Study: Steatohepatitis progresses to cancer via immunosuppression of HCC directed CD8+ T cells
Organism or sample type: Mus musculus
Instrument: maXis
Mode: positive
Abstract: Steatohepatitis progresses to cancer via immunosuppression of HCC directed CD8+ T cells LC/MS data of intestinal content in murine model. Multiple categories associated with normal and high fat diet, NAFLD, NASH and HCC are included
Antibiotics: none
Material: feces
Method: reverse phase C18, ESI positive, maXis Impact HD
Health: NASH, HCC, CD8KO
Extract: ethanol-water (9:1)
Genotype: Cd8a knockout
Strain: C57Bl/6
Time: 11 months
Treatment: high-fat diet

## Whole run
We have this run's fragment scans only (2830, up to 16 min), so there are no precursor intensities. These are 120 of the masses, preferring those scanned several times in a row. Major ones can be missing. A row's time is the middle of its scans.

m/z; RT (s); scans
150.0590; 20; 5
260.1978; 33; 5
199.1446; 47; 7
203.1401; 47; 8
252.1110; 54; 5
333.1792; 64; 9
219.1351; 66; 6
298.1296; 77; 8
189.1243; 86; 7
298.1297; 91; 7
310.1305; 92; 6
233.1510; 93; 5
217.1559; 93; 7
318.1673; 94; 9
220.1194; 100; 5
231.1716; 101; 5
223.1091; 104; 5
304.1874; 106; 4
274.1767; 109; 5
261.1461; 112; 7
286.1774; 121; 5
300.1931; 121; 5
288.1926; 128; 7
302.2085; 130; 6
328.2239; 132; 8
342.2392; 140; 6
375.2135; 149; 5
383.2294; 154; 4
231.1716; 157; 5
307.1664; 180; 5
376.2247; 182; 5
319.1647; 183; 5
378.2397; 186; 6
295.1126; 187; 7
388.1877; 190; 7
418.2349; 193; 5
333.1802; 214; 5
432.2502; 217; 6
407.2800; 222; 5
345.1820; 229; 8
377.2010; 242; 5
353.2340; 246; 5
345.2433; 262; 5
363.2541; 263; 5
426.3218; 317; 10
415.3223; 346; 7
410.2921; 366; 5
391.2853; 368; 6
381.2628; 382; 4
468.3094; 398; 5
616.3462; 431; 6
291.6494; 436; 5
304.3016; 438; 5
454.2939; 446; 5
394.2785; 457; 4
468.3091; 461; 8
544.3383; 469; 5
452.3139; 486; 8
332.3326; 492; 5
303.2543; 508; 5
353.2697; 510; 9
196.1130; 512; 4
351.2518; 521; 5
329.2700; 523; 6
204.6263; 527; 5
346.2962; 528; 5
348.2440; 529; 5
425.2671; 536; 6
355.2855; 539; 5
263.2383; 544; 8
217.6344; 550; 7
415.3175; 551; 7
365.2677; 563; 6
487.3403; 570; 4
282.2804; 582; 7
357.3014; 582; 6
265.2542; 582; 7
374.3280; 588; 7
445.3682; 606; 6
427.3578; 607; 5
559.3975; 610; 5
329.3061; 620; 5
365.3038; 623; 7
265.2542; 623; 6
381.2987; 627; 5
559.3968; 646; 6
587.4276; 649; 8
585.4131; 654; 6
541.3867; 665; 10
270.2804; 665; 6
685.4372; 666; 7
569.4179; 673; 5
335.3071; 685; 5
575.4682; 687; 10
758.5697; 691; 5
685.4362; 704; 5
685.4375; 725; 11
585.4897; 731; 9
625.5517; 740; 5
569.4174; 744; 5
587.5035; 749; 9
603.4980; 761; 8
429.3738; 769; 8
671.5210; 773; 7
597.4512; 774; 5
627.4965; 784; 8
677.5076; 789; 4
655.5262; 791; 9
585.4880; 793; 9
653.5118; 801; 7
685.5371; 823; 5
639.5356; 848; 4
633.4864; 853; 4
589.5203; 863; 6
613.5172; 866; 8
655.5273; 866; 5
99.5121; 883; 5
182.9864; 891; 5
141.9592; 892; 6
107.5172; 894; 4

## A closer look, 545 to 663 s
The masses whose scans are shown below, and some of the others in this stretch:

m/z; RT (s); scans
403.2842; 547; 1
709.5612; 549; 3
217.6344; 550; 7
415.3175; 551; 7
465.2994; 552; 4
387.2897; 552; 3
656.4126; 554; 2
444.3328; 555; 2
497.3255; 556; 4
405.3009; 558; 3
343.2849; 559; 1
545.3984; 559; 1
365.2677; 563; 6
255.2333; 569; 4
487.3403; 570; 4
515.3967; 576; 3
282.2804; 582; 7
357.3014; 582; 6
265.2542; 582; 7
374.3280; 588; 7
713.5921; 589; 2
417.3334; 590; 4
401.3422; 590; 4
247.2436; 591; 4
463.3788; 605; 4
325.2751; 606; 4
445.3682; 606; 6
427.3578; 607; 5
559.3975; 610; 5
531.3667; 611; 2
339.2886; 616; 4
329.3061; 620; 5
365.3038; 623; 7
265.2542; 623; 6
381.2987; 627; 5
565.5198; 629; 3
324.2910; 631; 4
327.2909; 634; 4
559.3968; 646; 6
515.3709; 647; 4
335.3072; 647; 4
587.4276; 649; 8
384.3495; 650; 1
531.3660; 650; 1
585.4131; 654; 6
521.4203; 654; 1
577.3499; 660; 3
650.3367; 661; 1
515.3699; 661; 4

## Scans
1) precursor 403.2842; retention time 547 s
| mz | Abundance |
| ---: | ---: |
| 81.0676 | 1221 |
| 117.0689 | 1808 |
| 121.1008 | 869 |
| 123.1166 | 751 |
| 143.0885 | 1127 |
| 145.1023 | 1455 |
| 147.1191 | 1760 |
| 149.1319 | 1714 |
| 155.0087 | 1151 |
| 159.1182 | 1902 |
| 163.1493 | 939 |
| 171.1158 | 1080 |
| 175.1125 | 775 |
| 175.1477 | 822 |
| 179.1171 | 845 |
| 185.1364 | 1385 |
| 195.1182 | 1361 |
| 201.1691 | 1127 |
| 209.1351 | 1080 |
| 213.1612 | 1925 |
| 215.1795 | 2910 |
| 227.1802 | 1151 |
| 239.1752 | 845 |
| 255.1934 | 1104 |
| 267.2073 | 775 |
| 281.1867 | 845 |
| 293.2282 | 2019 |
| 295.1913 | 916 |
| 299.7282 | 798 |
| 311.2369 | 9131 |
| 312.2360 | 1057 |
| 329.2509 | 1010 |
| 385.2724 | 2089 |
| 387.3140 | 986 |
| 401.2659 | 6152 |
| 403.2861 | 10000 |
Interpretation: The ion is C25H39O4+.
Fragment ions: 403.2861 precursor; 385.2724 C25H37O3+ (loss of H2O); 329.2509 C22H33O2+ (loss of C3H6O2); 311.2369 C22H31O+ (loss of C3H8O3); 295.1913 C17H27O4+; 293.2282 C22H29+; 227.1802 C17H23+; 215.1795 C16H23+; 195.1182 C15H15+; 175.1477 C13H19+; 175.1125 C12H15O+; 163.1493 C12H19+; 159.1182 C12H15+; 149.1319 C11H17+; 145.1023 C11H13+; 123.1166 C9H15+; 121.1008 C9H13+
Ranked candidates for C25H38O4 [M+H]+: CCC(=O)OC1CCC2C3CCC45CC6(O)CC(CC(C6)C4(C)C3CCC12C)O5 (14%); not listed (86%)

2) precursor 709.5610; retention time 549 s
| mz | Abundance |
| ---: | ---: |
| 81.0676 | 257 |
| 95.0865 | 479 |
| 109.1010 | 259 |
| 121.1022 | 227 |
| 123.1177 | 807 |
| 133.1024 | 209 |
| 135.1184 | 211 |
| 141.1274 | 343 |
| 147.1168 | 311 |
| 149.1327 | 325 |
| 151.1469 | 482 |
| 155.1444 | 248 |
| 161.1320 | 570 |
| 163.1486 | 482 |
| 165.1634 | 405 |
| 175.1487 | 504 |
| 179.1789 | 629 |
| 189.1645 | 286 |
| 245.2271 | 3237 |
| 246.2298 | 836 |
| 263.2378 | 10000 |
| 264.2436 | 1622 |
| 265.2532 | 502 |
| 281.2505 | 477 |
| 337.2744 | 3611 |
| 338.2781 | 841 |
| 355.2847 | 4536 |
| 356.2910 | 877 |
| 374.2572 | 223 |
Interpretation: The ion is C42H77O8+.
Fragment ions: 355.2847 C21H39O4+; 337.2744 C21H37O3+; 281.2505 C18H33O2+; 265.2532 C18H33O+; 263.2378 C18H31O+; 245.2271 C18H29+; 179.1789 C13H23+; 175.1487 C13H19+; 165.1634 C12H21+; 163.1486 C12H19+; 161.1320 C12H17+; 123.1177 C9H15+; 95.0865 C7H11+

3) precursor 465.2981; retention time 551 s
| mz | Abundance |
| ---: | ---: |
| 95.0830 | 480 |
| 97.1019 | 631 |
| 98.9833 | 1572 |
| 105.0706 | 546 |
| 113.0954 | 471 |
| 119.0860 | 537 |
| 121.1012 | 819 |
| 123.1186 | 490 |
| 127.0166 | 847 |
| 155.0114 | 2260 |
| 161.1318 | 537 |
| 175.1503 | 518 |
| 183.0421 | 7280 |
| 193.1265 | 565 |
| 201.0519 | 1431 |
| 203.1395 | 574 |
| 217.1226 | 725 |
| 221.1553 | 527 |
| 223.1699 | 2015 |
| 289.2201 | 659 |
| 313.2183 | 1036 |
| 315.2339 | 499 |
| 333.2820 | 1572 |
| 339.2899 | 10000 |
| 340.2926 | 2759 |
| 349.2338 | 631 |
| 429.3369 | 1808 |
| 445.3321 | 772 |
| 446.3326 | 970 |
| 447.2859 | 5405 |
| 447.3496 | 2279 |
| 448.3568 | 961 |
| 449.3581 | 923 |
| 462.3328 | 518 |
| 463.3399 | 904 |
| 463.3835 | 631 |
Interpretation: Ion C23H46O7P+, likely [M+H]+ of C23H45O7P; structure open. Class: Glycerophospholipids.
Fragment ions: 447.2859 C23H44O6P+ (loss of H2O); 339.2899 C21H39O3+; 333.2820 C22H37O2+; 315.2339 C21H31O2+; 313.2183 C21H29O2+; 223.1699 C14H23O2+; 221.1553 C14H21O2+; 217.1226 C14H17O2+; 201.0519 C5H14O6P+; 183.0421 C5H12O5P+; 161.1318 C12H17+; 155.0114 C3H8O5P+; 127.0166 C2H8O4P+; 121.1012 C9H13+; 119.0860 C9H11+; 113.0954 C7H13O+; 105.0706 C8H9+; 98.9833 H4O4P+; 97.1019 C7H13+
Ranked candidates for C23H45O7P [M+H]+: CCCCCCCCC=CCCCCCCCC(=O)OCC(O)COP(=O)(O)OCC (50%); CCCCCCCCC=CCCCCCCCC(=O)OCC(O)COP(=O)(OC)OC (18%); not listed (32%)

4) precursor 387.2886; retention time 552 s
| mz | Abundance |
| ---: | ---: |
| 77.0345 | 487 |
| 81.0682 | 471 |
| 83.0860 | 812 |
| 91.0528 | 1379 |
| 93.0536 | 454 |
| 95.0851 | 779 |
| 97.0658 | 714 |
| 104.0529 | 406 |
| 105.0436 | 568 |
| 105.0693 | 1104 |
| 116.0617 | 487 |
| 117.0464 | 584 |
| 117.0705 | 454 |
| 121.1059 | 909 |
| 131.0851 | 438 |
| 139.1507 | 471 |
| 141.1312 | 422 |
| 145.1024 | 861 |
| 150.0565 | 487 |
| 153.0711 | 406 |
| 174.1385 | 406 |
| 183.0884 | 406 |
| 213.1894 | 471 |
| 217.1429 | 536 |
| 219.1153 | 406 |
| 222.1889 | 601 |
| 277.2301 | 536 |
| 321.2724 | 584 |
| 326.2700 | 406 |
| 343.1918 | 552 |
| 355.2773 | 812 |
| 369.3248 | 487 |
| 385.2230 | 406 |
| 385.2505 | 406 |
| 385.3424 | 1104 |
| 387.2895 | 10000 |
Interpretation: Best ion formula, uncertain: C25H39O3+. A better scan would help confirm this.

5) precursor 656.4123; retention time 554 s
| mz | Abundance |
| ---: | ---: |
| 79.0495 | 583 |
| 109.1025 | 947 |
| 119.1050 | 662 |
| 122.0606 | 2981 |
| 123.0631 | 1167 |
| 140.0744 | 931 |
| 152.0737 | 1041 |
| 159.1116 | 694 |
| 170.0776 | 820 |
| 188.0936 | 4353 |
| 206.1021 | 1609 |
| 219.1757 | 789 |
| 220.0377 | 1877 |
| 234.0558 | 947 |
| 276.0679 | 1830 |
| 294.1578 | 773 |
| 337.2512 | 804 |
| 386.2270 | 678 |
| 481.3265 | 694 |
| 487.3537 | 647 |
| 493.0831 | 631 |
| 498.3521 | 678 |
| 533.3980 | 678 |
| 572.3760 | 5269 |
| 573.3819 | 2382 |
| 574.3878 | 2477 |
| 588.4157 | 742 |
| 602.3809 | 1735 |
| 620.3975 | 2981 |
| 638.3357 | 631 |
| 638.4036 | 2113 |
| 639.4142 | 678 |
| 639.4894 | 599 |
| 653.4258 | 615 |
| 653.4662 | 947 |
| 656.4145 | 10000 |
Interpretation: Mass differences fit H2O to 638.4036, 3 H2O to 602.3809. Low-mass fragments fit 109.1025 C8H13+.

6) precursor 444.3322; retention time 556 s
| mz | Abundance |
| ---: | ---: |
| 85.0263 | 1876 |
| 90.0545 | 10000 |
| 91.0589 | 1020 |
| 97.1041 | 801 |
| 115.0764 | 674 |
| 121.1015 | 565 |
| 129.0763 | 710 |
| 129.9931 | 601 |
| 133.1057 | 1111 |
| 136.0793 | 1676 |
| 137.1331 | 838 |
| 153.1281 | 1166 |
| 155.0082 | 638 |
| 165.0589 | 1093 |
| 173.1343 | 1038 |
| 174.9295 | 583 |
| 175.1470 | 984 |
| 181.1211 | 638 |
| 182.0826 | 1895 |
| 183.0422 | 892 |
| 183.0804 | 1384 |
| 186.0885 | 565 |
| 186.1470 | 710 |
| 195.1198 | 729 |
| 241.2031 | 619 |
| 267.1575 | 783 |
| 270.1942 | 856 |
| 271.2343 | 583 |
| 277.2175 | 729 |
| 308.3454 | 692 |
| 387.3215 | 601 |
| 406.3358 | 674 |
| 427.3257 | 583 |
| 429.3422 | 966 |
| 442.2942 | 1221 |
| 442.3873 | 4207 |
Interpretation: Low-mass fragments fit 173.1343 C13H17+, 137.1331 C10H17+, 121.1015 C9H13+, 115.0764 C6H11O2+, 90.0545 C3H8NO2+.

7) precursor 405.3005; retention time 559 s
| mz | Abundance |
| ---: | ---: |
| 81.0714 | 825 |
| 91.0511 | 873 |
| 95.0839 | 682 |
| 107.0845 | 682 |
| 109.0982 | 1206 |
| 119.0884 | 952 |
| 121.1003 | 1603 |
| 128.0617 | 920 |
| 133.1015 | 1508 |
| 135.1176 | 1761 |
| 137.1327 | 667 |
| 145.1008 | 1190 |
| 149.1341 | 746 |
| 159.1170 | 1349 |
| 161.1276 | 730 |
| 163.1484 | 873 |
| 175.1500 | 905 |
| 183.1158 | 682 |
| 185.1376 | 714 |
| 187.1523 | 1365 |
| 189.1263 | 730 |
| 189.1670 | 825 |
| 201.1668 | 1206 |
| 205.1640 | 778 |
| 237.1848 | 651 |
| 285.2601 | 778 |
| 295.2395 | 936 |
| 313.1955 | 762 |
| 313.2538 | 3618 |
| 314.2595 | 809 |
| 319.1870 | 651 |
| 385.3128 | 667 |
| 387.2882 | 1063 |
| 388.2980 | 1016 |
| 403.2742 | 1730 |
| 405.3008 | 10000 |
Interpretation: Likely the lipid MG 22:5 (C25H40O4, [M+H]+).

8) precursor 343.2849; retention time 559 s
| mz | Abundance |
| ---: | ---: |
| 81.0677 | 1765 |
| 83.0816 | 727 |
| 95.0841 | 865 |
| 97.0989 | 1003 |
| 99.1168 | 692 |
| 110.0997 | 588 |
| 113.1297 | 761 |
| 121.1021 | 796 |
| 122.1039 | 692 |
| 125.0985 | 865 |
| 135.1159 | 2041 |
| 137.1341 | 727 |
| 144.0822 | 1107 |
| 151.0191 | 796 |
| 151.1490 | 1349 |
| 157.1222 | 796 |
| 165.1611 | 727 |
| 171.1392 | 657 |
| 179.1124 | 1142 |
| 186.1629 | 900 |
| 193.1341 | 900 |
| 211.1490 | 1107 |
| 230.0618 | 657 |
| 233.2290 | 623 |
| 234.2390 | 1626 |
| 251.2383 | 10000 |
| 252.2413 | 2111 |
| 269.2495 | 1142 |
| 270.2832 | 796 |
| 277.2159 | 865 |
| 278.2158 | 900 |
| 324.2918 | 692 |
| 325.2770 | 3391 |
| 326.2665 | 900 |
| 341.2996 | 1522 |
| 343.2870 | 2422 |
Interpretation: A weak lead: MG 17:1, C20H38O4, [M+H]+.
Fragment ions: 343.2870 precursor; 325.2770 C20H37O3+ (loss of H2O); 277.2159 C18H29O2+; 269.2495 C17H33O2+ (loss of C3H6O2); 251.2383 C17H31O+ (loss of C3H8O3); 233.2290 C17H29+; 171.1392 C10H19O2+; 157.1222 C9H17O2+; 151.1490 C11H19+; 137.1341 C10H17+; 121.1021 C9H13+; 99.1168 C7H15+

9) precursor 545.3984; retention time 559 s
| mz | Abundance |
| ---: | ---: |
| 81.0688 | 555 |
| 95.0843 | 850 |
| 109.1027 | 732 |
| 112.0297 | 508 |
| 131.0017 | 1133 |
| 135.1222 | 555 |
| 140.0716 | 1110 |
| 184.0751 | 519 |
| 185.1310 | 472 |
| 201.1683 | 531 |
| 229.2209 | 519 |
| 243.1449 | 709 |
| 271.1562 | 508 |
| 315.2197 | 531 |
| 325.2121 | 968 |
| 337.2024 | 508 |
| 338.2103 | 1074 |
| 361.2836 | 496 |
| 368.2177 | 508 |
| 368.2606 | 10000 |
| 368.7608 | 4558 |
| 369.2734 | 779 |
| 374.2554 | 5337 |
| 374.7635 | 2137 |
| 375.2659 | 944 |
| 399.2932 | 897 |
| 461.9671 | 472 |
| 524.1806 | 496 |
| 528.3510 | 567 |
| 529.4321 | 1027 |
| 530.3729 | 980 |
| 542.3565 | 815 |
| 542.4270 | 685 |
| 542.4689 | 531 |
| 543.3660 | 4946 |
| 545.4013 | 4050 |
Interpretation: Low-mass fragments fit 140.0716 C7H10NO2+, 109.1027 C8H13+.

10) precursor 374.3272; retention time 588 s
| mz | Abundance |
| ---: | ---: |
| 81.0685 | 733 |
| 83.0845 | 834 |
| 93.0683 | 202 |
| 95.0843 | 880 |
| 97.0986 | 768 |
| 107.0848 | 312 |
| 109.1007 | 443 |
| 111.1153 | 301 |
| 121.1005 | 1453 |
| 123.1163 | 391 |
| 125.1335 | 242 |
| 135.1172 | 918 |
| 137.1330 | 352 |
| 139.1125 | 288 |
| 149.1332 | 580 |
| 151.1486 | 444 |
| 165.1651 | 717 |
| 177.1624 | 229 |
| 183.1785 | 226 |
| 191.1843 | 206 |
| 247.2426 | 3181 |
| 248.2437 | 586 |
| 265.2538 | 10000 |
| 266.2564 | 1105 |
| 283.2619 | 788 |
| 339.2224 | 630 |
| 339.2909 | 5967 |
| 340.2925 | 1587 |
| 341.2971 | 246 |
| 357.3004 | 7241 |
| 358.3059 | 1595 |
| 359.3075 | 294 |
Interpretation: [M+NH4]+ of MG 18:1, C21H40O4.
Fragment ions: 357.3004 C21H41O4+ (loss of NH3); 339.2909 C21H39O3+ (loss of H2O + NH3); 283.2619 C18H35O2+ (loss of C3H9NO2); 265.2538 C18H33O+; 247.2426 C18H31+; 165.1651 C12H21+; 151.1486 C11H19+; 149.1332 C11H17+; 135.1172 C10H15+; 121.1005 C9H13+; 109.1007 C8H13+

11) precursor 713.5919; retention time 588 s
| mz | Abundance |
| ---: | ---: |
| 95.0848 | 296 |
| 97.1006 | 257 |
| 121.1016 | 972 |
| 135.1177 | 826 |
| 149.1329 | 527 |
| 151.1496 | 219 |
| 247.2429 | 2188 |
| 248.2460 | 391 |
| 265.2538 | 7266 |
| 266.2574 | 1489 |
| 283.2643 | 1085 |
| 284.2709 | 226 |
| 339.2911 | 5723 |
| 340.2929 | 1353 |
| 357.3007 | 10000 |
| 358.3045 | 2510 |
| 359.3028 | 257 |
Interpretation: Appears at about the same time as scan 10, and together they fit one molecule, C21H40O4, as [M+NH4]+ there and [2M+H]+ here. So this ion is probably C42H81O8+.
Fragment ions: 357.3007 C21H41O4+; 339.2911 C21H39O3+; 283.2643 C18H35O2+; 265.2538 C18H33O+; 247.2429 C18H31+; 149.1329 C11H17+; 135.1177 C10H15+; 121.1016 C9H13+

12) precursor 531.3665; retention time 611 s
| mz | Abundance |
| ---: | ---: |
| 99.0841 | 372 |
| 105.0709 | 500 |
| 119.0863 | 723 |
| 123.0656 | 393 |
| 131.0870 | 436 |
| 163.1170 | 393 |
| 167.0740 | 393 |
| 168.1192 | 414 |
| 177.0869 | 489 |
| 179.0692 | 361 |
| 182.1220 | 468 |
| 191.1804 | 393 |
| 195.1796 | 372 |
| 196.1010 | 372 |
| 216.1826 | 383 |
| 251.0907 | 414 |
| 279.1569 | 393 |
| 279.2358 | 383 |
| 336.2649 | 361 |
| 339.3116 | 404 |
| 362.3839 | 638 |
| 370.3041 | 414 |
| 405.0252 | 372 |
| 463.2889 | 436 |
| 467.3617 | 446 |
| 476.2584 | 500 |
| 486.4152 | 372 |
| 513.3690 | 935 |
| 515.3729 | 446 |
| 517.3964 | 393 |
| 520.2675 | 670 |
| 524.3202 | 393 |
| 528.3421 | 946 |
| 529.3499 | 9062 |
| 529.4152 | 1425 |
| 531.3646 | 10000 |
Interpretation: Best ion formula, uncertain: C30H52NaO6+.

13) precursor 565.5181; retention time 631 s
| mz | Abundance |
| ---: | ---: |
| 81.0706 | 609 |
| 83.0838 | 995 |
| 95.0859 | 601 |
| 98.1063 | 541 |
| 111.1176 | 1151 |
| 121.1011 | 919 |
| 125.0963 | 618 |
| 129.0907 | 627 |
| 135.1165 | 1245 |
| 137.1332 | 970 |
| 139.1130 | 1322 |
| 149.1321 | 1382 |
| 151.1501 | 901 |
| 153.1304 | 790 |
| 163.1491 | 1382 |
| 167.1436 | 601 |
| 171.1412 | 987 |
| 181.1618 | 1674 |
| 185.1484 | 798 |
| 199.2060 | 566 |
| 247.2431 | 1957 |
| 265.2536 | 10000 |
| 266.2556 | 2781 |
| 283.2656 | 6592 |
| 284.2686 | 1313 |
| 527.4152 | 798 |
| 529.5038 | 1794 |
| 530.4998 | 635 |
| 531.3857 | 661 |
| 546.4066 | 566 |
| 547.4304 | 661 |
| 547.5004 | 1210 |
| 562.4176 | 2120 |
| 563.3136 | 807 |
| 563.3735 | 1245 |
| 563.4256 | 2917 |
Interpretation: The ion is C36H69O4+.
Fragment ions: 283.2656 C18H35O2+; 265.2536 C18H33O+; 247.2431 C18H31+; 199.2060 C13H27O+; 167.1436 C11H19O+; 163.1491 C12H19+; 149.1321 C11H17+; 139.1130 C9H15O+; 137.1332 C10H17+; 135.1165 C10H15+; 129.0907 C7H13O2+; 125.0963 C8H13O+; 121.1011 C9H13+; 111.1176 C8H15+; 95.0859 C7H11+; 81.0706 C6H9+

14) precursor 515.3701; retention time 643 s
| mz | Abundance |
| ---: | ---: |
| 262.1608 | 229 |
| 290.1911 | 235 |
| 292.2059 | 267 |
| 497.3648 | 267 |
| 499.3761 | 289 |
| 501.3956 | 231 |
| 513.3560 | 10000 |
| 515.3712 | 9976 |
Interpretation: Best ion formula, uncertain: C30H52NaO5+. A better scan would help confirm this.

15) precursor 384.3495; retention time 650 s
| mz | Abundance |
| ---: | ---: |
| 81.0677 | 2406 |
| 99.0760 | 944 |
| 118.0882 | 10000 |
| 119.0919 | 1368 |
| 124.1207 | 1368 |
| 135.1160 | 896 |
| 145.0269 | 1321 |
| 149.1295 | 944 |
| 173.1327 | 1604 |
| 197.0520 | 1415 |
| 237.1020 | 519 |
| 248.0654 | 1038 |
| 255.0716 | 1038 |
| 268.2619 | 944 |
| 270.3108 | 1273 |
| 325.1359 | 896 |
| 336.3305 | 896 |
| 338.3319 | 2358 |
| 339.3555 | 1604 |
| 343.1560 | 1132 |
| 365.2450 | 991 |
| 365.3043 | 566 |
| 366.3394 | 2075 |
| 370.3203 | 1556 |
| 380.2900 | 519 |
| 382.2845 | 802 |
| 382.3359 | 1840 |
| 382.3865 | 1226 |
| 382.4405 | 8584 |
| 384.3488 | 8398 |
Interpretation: Ion C23H46NO3+, likely [M+H]+ of C23H45NO3; structure open. Some main peaks are unassigned, so the spectrum may be mixed.

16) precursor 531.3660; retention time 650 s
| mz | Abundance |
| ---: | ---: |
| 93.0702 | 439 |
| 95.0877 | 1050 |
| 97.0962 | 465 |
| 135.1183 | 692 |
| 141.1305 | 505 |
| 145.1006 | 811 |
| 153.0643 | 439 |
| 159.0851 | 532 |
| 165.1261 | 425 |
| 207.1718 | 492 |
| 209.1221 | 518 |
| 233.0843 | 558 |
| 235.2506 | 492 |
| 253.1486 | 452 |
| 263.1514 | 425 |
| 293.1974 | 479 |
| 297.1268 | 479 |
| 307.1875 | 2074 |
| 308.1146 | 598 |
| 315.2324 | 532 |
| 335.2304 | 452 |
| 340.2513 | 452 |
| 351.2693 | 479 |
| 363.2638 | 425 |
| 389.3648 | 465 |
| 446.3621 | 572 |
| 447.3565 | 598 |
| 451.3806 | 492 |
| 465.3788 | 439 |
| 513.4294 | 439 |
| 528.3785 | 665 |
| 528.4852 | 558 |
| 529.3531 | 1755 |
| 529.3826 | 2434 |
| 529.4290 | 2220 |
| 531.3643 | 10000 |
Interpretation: Best ion formula, uncertain: C30H52NaO6+. A better scan would help confirm this.

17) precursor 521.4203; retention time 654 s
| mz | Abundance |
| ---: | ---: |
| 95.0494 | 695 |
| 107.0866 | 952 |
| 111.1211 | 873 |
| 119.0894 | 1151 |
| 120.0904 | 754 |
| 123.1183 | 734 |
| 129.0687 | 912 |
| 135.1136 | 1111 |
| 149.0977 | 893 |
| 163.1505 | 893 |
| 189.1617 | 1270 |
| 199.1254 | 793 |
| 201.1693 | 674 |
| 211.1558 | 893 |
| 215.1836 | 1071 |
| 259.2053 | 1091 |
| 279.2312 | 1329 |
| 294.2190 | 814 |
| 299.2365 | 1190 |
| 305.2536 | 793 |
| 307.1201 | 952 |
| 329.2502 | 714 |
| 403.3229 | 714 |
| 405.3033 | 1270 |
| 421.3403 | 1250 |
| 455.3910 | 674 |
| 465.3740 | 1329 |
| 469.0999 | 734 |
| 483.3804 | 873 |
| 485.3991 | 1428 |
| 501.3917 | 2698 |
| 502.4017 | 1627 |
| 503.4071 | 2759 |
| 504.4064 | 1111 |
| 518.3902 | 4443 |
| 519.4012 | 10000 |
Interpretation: Best ion formula, uncertain: C32H57O5+.

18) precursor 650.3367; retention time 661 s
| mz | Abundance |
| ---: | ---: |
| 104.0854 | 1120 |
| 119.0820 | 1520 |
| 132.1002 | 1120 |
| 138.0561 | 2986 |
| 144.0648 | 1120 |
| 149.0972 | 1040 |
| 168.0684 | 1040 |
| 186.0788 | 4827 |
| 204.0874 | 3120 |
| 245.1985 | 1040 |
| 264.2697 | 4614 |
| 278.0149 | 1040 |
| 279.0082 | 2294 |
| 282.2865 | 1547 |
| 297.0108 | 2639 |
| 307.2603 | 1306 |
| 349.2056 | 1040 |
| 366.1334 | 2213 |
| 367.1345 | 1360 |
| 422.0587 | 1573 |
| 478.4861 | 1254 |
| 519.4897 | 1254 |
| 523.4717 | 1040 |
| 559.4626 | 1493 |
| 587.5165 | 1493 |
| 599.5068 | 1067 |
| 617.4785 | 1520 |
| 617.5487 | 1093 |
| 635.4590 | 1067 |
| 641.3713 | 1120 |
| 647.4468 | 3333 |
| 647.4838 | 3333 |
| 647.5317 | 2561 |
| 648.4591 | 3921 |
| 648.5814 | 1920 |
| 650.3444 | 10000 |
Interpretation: Low-mass fragments fit 149.0972 C10H13O+, 138.0561 C7H8NO2+.

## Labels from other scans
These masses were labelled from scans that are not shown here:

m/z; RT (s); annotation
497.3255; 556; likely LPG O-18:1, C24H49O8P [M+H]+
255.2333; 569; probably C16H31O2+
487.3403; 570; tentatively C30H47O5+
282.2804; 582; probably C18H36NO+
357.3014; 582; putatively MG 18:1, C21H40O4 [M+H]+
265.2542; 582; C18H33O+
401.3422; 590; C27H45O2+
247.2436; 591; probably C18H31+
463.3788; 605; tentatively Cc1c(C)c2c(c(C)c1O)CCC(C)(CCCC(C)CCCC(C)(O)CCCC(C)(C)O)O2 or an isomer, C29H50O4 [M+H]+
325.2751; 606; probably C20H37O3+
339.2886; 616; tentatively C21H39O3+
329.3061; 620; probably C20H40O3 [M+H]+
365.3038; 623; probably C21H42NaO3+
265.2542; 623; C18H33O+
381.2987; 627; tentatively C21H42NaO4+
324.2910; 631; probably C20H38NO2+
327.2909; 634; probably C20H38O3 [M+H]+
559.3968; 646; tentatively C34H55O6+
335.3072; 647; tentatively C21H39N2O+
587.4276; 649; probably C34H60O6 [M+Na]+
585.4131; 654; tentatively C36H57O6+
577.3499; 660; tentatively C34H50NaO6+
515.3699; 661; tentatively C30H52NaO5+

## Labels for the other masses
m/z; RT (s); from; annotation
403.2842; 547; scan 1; C25H39O4+
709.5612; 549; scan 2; C42H77O8+
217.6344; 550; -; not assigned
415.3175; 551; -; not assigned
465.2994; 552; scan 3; probably C23H45O7P [M+H]+
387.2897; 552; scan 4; tentatively C25H39O3+
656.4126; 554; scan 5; not assigned
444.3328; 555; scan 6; not assigned
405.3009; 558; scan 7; likely MG 22:5, C25H40O4 [M+H]+
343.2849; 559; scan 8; tentatively MG 17:1, C20H38O4 [M+H]+
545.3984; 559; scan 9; not assigned
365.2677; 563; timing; probably [M+Na]+ of the molecule that gives 343.2849 (tentatively MG 17:1)
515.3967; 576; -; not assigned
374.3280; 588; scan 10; MG 18:1, C21H40O4 [M+NH4]+
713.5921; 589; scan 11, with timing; probably [2M+H]+ of the molecule that gives 374.3280 (MG 18:1)
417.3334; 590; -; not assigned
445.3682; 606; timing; probably [M+H-H2O]+ of the molecule that gives 463.3788 (C29H50O4)
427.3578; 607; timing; probably [M+H-2H2O]+ of the molecule that gives 463.3788 (C29H50O4)
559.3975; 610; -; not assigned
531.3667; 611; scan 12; tentatively C30H52NaO6+
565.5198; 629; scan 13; C36H69O4+
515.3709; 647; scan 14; tentatively C30H52NaO5+
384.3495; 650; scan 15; probably C23H45NO3 [M+H]+ (the spectrum may be mixed)
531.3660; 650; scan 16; tentatively C30H52NaO6+
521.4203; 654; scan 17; tentatively C32H57O5+
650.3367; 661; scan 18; not assigned

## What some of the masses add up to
- At 559 s, 2 masses probably come from one molecule, tentatively MG 17:1 (C20H38O4): 343.2849 [M+H]+ and 365.2677 [M+Na]+.
- At 588 s, 2 masses probably come from one molecule, MG 18:1 (C21H40O4): 374.3280 [M+NH4]+ and 713.5921 [2M+H]+.
- At 605 s, 3 masses probably come from one molecule, tentatively Cc1c(C)c2c(c(C)c1O)CCC(C)(CCCC(C)CCCC(C)(O)CCCC(C)(C)O)O2 or an isomer (C29H50O4): 463.3788 [M+H]+, 445.3682 [M+H-H2O]+ and 427.3578 [M+H-2H2O]+.